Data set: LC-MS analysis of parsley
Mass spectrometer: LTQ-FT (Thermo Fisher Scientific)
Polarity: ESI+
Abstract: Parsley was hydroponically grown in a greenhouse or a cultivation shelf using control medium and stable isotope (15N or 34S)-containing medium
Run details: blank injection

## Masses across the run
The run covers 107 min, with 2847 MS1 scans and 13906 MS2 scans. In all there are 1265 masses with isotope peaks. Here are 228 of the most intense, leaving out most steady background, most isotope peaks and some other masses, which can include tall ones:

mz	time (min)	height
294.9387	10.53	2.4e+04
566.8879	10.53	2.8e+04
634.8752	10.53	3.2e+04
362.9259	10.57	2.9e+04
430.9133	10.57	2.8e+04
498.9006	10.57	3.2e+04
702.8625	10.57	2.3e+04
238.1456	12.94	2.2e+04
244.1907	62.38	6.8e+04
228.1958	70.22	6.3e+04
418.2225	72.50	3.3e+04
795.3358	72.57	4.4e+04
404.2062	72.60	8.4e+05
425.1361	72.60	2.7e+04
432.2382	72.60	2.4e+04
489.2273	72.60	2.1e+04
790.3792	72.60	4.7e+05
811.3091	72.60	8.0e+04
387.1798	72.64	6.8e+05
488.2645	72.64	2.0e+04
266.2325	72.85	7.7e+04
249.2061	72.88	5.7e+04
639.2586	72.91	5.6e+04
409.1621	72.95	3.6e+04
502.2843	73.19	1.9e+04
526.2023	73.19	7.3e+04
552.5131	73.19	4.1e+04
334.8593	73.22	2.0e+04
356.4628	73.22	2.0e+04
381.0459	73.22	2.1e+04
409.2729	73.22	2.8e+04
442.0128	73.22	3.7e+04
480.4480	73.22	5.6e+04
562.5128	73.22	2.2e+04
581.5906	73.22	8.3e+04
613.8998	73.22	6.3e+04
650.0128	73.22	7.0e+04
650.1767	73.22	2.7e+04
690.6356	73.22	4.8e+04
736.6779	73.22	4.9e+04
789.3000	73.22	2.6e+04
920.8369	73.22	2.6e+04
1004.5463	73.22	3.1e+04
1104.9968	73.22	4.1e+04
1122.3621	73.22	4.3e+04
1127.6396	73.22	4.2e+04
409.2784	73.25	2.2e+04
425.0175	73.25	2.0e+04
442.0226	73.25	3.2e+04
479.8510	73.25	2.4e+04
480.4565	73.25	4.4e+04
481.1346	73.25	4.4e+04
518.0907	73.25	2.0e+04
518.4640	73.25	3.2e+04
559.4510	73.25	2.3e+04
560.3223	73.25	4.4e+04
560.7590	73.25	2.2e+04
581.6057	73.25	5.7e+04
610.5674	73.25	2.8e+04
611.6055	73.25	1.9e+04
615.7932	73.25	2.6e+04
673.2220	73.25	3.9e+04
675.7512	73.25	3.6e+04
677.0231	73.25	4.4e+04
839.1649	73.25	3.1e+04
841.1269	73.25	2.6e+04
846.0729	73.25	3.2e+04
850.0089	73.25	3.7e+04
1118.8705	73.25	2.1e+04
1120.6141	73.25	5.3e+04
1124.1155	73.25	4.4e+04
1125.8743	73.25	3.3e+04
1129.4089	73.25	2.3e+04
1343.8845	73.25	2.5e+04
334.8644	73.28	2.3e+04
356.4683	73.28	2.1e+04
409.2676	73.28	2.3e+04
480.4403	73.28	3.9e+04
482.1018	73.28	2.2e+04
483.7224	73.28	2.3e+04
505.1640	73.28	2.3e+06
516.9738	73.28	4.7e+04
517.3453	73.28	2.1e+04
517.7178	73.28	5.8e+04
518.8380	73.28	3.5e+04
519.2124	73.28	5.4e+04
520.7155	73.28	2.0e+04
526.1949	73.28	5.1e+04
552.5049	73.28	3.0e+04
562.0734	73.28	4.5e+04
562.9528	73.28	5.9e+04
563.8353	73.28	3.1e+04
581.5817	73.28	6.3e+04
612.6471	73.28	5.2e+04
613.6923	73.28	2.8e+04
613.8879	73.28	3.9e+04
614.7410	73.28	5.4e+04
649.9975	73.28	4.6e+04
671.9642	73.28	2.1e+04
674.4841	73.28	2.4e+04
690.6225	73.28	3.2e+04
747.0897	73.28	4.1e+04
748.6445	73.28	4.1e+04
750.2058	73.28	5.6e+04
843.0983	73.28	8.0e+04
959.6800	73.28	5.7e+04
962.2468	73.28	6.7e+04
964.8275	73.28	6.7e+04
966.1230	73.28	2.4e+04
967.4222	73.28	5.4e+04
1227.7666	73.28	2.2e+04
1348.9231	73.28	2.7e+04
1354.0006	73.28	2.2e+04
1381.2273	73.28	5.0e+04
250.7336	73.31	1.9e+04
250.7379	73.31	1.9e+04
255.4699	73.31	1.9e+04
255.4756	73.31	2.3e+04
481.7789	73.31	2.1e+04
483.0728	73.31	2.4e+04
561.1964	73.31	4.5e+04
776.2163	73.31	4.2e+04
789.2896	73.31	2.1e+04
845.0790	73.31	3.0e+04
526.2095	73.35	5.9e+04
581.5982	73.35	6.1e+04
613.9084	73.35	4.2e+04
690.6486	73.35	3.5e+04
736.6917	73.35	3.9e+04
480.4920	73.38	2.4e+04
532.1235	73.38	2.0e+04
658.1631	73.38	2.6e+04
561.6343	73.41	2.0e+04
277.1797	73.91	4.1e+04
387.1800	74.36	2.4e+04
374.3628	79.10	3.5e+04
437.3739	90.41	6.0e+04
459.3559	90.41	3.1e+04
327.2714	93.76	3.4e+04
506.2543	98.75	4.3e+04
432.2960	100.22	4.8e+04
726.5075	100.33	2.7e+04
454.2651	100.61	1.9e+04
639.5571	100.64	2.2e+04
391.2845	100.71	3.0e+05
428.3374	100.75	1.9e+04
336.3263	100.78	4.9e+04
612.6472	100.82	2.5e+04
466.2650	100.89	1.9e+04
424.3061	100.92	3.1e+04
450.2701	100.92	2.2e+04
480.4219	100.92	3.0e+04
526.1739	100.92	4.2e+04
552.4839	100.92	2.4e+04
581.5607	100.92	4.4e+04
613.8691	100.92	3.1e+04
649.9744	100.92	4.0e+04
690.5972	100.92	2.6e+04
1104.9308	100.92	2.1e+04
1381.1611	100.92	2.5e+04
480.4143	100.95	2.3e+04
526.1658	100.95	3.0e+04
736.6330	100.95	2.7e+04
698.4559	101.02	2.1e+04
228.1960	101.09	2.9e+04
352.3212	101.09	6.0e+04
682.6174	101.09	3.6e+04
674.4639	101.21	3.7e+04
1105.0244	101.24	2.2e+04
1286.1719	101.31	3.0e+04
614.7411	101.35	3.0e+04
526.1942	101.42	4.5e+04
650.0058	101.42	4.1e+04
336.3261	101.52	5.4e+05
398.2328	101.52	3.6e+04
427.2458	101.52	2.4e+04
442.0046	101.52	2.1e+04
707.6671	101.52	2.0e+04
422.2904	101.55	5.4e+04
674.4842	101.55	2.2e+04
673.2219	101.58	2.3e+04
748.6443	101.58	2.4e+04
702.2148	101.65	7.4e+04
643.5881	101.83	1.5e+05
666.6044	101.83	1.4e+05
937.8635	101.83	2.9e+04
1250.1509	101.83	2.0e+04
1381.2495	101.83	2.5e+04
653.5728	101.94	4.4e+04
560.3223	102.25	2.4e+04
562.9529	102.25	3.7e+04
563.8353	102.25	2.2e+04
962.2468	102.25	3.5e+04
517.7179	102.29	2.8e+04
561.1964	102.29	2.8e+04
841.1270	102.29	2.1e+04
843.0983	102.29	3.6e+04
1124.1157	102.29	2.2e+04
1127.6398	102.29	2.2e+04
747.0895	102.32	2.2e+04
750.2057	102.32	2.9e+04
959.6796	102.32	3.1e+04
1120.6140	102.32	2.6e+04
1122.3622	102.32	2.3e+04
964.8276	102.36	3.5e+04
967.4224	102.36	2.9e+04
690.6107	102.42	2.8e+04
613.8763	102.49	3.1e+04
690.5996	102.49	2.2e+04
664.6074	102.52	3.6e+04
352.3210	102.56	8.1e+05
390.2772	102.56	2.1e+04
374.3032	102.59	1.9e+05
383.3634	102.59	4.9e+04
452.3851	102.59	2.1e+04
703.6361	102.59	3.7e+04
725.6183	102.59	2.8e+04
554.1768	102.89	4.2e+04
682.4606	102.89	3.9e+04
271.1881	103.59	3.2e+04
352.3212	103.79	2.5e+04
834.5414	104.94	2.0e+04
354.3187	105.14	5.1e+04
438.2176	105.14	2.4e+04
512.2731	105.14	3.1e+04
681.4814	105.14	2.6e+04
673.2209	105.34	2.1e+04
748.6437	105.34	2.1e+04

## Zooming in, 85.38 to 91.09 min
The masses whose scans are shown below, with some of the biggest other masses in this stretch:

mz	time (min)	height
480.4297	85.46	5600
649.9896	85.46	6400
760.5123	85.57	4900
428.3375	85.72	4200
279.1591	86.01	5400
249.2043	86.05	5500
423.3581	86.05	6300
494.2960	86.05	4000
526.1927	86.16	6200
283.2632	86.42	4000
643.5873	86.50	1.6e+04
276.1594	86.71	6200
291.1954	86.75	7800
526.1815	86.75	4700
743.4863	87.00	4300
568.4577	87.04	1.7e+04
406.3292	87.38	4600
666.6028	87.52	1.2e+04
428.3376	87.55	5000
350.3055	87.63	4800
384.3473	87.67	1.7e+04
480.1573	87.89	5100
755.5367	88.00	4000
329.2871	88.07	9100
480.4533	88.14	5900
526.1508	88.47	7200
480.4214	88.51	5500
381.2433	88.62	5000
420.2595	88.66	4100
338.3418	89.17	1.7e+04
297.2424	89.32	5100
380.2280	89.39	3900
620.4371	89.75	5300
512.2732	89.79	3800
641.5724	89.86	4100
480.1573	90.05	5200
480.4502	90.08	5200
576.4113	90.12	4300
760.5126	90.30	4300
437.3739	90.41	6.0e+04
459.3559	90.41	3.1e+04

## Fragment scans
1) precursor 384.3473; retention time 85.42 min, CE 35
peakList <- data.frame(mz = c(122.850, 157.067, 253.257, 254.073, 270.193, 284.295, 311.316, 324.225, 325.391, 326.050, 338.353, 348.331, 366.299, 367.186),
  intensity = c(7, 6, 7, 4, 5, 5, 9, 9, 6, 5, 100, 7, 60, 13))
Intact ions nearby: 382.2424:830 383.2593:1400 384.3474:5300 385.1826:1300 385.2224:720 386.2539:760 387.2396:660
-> Ion formula probably C23H46NO3+.

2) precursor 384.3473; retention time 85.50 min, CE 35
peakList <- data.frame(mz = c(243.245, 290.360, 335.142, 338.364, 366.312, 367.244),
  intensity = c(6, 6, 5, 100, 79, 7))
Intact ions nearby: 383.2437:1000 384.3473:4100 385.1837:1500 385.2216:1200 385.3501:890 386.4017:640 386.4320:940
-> Ion formula probably C23H46NO3+. Some main peaks are unassigned, so the spectrum may be mixed.

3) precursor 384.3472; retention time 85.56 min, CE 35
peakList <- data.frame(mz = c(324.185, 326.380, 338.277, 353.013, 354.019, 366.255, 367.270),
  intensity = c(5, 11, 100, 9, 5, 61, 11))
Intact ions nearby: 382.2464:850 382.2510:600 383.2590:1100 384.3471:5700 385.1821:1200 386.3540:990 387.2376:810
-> Ion formula probably C23H46NO3+. Some main peaks are unassigned, so the spectrum may be mixed.

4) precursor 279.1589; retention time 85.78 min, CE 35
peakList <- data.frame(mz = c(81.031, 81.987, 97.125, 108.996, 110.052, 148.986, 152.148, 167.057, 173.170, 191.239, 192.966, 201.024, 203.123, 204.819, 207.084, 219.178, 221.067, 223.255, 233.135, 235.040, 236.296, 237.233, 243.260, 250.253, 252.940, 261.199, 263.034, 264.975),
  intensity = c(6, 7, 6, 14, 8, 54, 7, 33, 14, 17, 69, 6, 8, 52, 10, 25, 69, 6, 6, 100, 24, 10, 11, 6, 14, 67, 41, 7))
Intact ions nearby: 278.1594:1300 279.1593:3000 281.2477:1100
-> No formula scored well. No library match.

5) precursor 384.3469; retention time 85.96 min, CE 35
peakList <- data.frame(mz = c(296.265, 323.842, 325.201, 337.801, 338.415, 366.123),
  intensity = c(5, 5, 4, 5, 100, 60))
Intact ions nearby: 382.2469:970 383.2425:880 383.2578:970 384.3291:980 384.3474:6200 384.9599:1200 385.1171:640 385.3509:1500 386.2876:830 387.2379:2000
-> Ion formula probably C23H46NO3+. Some main peaks are unassigned, so the spectrum may be mixed.

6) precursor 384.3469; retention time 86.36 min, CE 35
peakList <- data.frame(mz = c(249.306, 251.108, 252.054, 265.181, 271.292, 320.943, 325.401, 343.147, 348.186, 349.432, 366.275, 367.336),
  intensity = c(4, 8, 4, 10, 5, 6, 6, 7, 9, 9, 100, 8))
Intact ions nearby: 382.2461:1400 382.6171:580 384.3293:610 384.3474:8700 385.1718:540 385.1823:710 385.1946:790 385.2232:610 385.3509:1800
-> Ion formula probably C23H46NO3+. Some main peaks are unassigned, so the spectrum may be mixed.

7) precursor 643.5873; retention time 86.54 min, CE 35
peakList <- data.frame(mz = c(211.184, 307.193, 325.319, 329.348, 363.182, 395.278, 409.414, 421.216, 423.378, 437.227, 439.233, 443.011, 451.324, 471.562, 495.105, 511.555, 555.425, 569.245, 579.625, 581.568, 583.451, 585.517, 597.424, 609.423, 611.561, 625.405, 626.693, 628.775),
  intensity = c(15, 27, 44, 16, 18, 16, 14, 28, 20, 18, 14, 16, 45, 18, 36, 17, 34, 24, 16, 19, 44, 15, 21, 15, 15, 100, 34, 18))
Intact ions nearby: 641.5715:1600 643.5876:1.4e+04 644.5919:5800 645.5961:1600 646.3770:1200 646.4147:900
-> Neutral losses: CH4O to 611.561. No formula scored well. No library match.

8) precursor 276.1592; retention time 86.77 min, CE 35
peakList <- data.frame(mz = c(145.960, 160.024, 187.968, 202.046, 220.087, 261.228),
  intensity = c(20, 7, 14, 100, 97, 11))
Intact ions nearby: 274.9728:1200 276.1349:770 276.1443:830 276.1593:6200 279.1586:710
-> Ion formula probably C16H22NO3+. Some main peaks are unassigned, so the spectrum may be mixed.

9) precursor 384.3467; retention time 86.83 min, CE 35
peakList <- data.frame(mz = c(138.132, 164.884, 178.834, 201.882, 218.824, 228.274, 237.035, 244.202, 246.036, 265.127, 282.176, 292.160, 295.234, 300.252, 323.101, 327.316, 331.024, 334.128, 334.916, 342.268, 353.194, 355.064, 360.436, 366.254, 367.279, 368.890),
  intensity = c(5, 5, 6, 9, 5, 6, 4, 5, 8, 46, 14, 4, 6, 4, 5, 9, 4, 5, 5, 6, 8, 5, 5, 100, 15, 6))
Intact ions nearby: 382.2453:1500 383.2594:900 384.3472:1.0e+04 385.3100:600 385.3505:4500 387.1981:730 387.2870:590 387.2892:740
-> Ion formula probably C23H46NO3+. This scan alone may not settle the call. Some main peaks are unassigned, so the spectrum may be mixed.

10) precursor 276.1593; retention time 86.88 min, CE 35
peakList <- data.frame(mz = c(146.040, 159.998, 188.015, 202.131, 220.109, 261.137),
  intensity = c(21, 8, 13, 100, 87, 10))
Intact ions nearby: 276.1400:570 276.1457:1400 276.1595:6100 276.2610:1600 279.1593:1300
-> Ion formula probably C16H22NO3+. Some main peaks are unassigned, so the spectrum may be mixed.

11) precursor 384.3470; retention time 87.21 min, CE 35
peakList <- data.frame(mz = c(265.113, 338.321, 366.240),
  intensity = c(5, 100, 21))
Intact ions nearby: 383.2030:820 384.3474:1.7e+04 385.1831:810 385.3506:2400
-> Ion formula probably C23H46NO3+. This scan alone may not settle the call.

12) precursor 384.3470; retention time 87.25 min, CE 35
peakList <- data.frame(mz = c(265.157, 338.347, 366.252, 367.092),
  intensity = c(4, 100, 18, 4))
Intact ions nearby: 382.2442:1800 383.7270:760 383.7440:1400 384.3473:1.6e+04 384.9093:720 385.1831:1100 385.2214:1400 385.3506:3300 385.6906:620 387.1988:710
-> Ion formula probably C23H46NO3+.

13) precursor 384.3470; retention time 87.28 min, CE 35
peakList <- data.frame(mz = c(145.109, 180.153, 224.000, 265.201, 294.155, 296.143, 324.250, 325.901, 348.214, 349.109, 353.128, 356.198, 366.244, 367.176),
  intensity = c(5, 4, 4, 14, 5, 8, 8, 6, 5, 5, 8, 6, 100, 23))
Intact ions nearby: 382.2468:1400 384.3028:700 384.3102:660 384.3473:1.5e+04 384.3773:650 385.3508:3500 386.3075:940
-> Ion formula probably C23H46NO3+. Some main peaks are unassigned, so the spectrum may be mixed.

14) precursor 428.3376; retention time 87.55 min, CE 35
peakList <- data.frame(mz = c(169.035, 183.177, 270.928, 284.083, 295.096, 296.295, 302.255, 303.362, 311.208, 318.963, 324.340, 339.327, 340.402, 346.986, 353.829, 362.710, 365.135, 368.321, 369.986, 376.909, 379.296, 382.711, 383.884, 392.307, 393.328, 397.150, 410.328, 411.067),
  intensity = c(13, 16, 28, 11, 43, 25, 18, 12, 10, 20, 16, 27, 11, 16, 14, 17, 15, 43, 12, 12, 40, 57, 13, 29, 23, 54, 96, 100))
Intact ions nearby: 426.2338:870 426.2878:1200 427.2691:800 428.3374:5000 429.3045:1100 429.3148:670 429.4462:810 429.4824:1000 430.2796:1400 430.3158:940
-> Ion formula probably C24H46NO5+. Some main peaks are unassigned, so the spectrum may be mixed.

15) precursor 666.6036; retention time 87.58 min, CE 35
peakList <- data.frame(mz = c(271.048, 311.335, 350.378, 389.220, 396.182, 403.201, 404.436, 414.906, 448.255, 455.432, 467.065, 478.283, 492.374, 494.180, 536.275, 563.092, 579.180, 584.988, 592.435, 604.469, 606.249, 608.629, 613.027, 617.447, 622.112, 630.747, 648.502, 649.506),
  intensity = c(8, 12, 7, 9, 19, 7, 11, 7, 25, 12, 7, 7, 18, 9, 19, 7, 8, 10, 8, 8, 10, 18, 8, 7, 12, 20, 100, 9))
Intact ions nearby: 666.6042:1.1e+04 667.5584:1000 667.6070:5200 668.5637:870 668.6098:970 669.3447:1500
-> Ion formula probably C41H80NO5+. Some main peaks are unassigned, so the spectrum may be mixed.

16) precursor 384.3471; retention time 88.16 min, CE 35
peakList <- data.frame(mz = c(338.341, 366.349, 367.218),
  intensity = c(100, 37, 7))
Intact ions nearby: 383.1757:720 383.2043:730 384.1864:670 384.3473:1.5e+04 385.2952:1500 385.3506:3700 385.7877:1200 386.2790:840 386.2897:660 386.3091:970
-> The ion is C23H46NO3+. Estimated probability 0.97.
Assigned peaks: 338.341: C22H44NO+

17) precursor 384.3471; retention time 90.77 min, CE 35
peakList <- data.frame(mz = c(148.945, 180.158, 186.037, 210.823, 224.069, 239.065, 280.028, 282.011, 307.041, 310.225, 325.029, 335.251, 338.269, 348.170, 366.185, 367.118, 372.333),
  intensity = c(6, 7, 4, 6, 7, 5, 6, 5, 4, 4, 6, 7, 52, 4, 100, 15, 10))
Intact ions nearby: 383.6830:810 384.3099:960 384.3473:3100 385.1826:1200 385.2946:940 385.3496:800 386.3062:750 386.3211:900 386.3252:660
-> Ion formula probably C23H46NO3+. Some main peaks are unassigned, so the spectrum may be mixed.

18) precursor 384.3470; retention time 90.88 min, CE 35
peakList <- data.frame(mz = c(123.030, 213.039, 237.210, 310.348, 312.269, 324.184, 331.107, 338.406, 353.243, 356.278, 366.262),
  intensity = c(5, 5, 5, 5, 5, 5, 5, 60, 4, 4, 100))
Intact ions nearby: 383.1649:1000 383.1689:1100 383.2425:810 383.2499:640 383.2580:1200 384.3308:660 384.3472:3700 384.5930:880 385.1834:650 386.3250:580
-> Ion formula probably C23H46NO3+. Some main peaks are unassigned, so the spectrum may be mixed.

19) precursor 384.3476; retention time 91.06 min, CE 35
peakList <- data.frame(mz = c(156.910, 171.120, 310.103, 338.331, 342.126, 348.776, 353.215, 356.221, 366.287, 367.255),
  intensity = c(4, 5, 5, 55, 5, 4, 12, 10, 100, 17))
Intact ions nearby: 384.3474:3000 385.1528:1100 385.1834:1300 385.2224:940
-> Ion formula probably C23H46NO3+. This scan alone may not settle the call. Some main peaks are unassigned, so the spectrum may be mixed.

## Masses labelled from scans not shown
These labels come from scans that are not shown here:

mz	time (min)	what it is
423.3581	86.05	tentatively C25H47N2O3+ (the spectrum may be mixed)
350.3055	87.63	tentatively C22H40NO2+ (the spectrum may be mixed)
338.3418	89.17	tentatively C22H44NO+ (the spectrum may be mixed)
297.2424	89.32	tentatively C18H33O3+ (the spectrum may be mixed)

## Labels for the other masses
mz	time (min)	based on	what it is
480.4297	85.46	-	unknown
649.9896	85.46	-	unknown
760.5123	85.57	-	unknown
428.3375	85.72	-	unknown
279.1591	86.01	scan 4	unknown
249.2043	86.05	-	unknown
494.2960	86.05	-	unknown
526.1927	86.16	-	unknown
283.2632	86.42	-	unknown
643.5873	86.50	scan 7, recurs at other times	unknown (perhaps background, or a peak's tail)
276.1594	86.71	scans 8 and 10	tentatively C16H22NO3+ (the spectrum may be mixed)
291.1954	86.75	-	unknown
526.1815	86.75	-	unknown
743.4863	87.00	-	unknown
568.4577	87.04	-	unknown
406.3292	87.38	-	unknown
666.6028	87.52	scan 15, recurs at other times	tentatively C41H80NO5+ (the spectrum may be mixed) (perhaps background, or a peak's tail)
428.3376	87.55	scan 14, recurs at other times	tentatively C24H46NO5+ (the spectrum may be mixed) (perhaps background, or a peak's tail)
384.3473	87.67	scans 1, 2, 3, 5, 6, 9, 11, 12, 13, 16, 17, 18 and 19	tentatively C23H46NO3+
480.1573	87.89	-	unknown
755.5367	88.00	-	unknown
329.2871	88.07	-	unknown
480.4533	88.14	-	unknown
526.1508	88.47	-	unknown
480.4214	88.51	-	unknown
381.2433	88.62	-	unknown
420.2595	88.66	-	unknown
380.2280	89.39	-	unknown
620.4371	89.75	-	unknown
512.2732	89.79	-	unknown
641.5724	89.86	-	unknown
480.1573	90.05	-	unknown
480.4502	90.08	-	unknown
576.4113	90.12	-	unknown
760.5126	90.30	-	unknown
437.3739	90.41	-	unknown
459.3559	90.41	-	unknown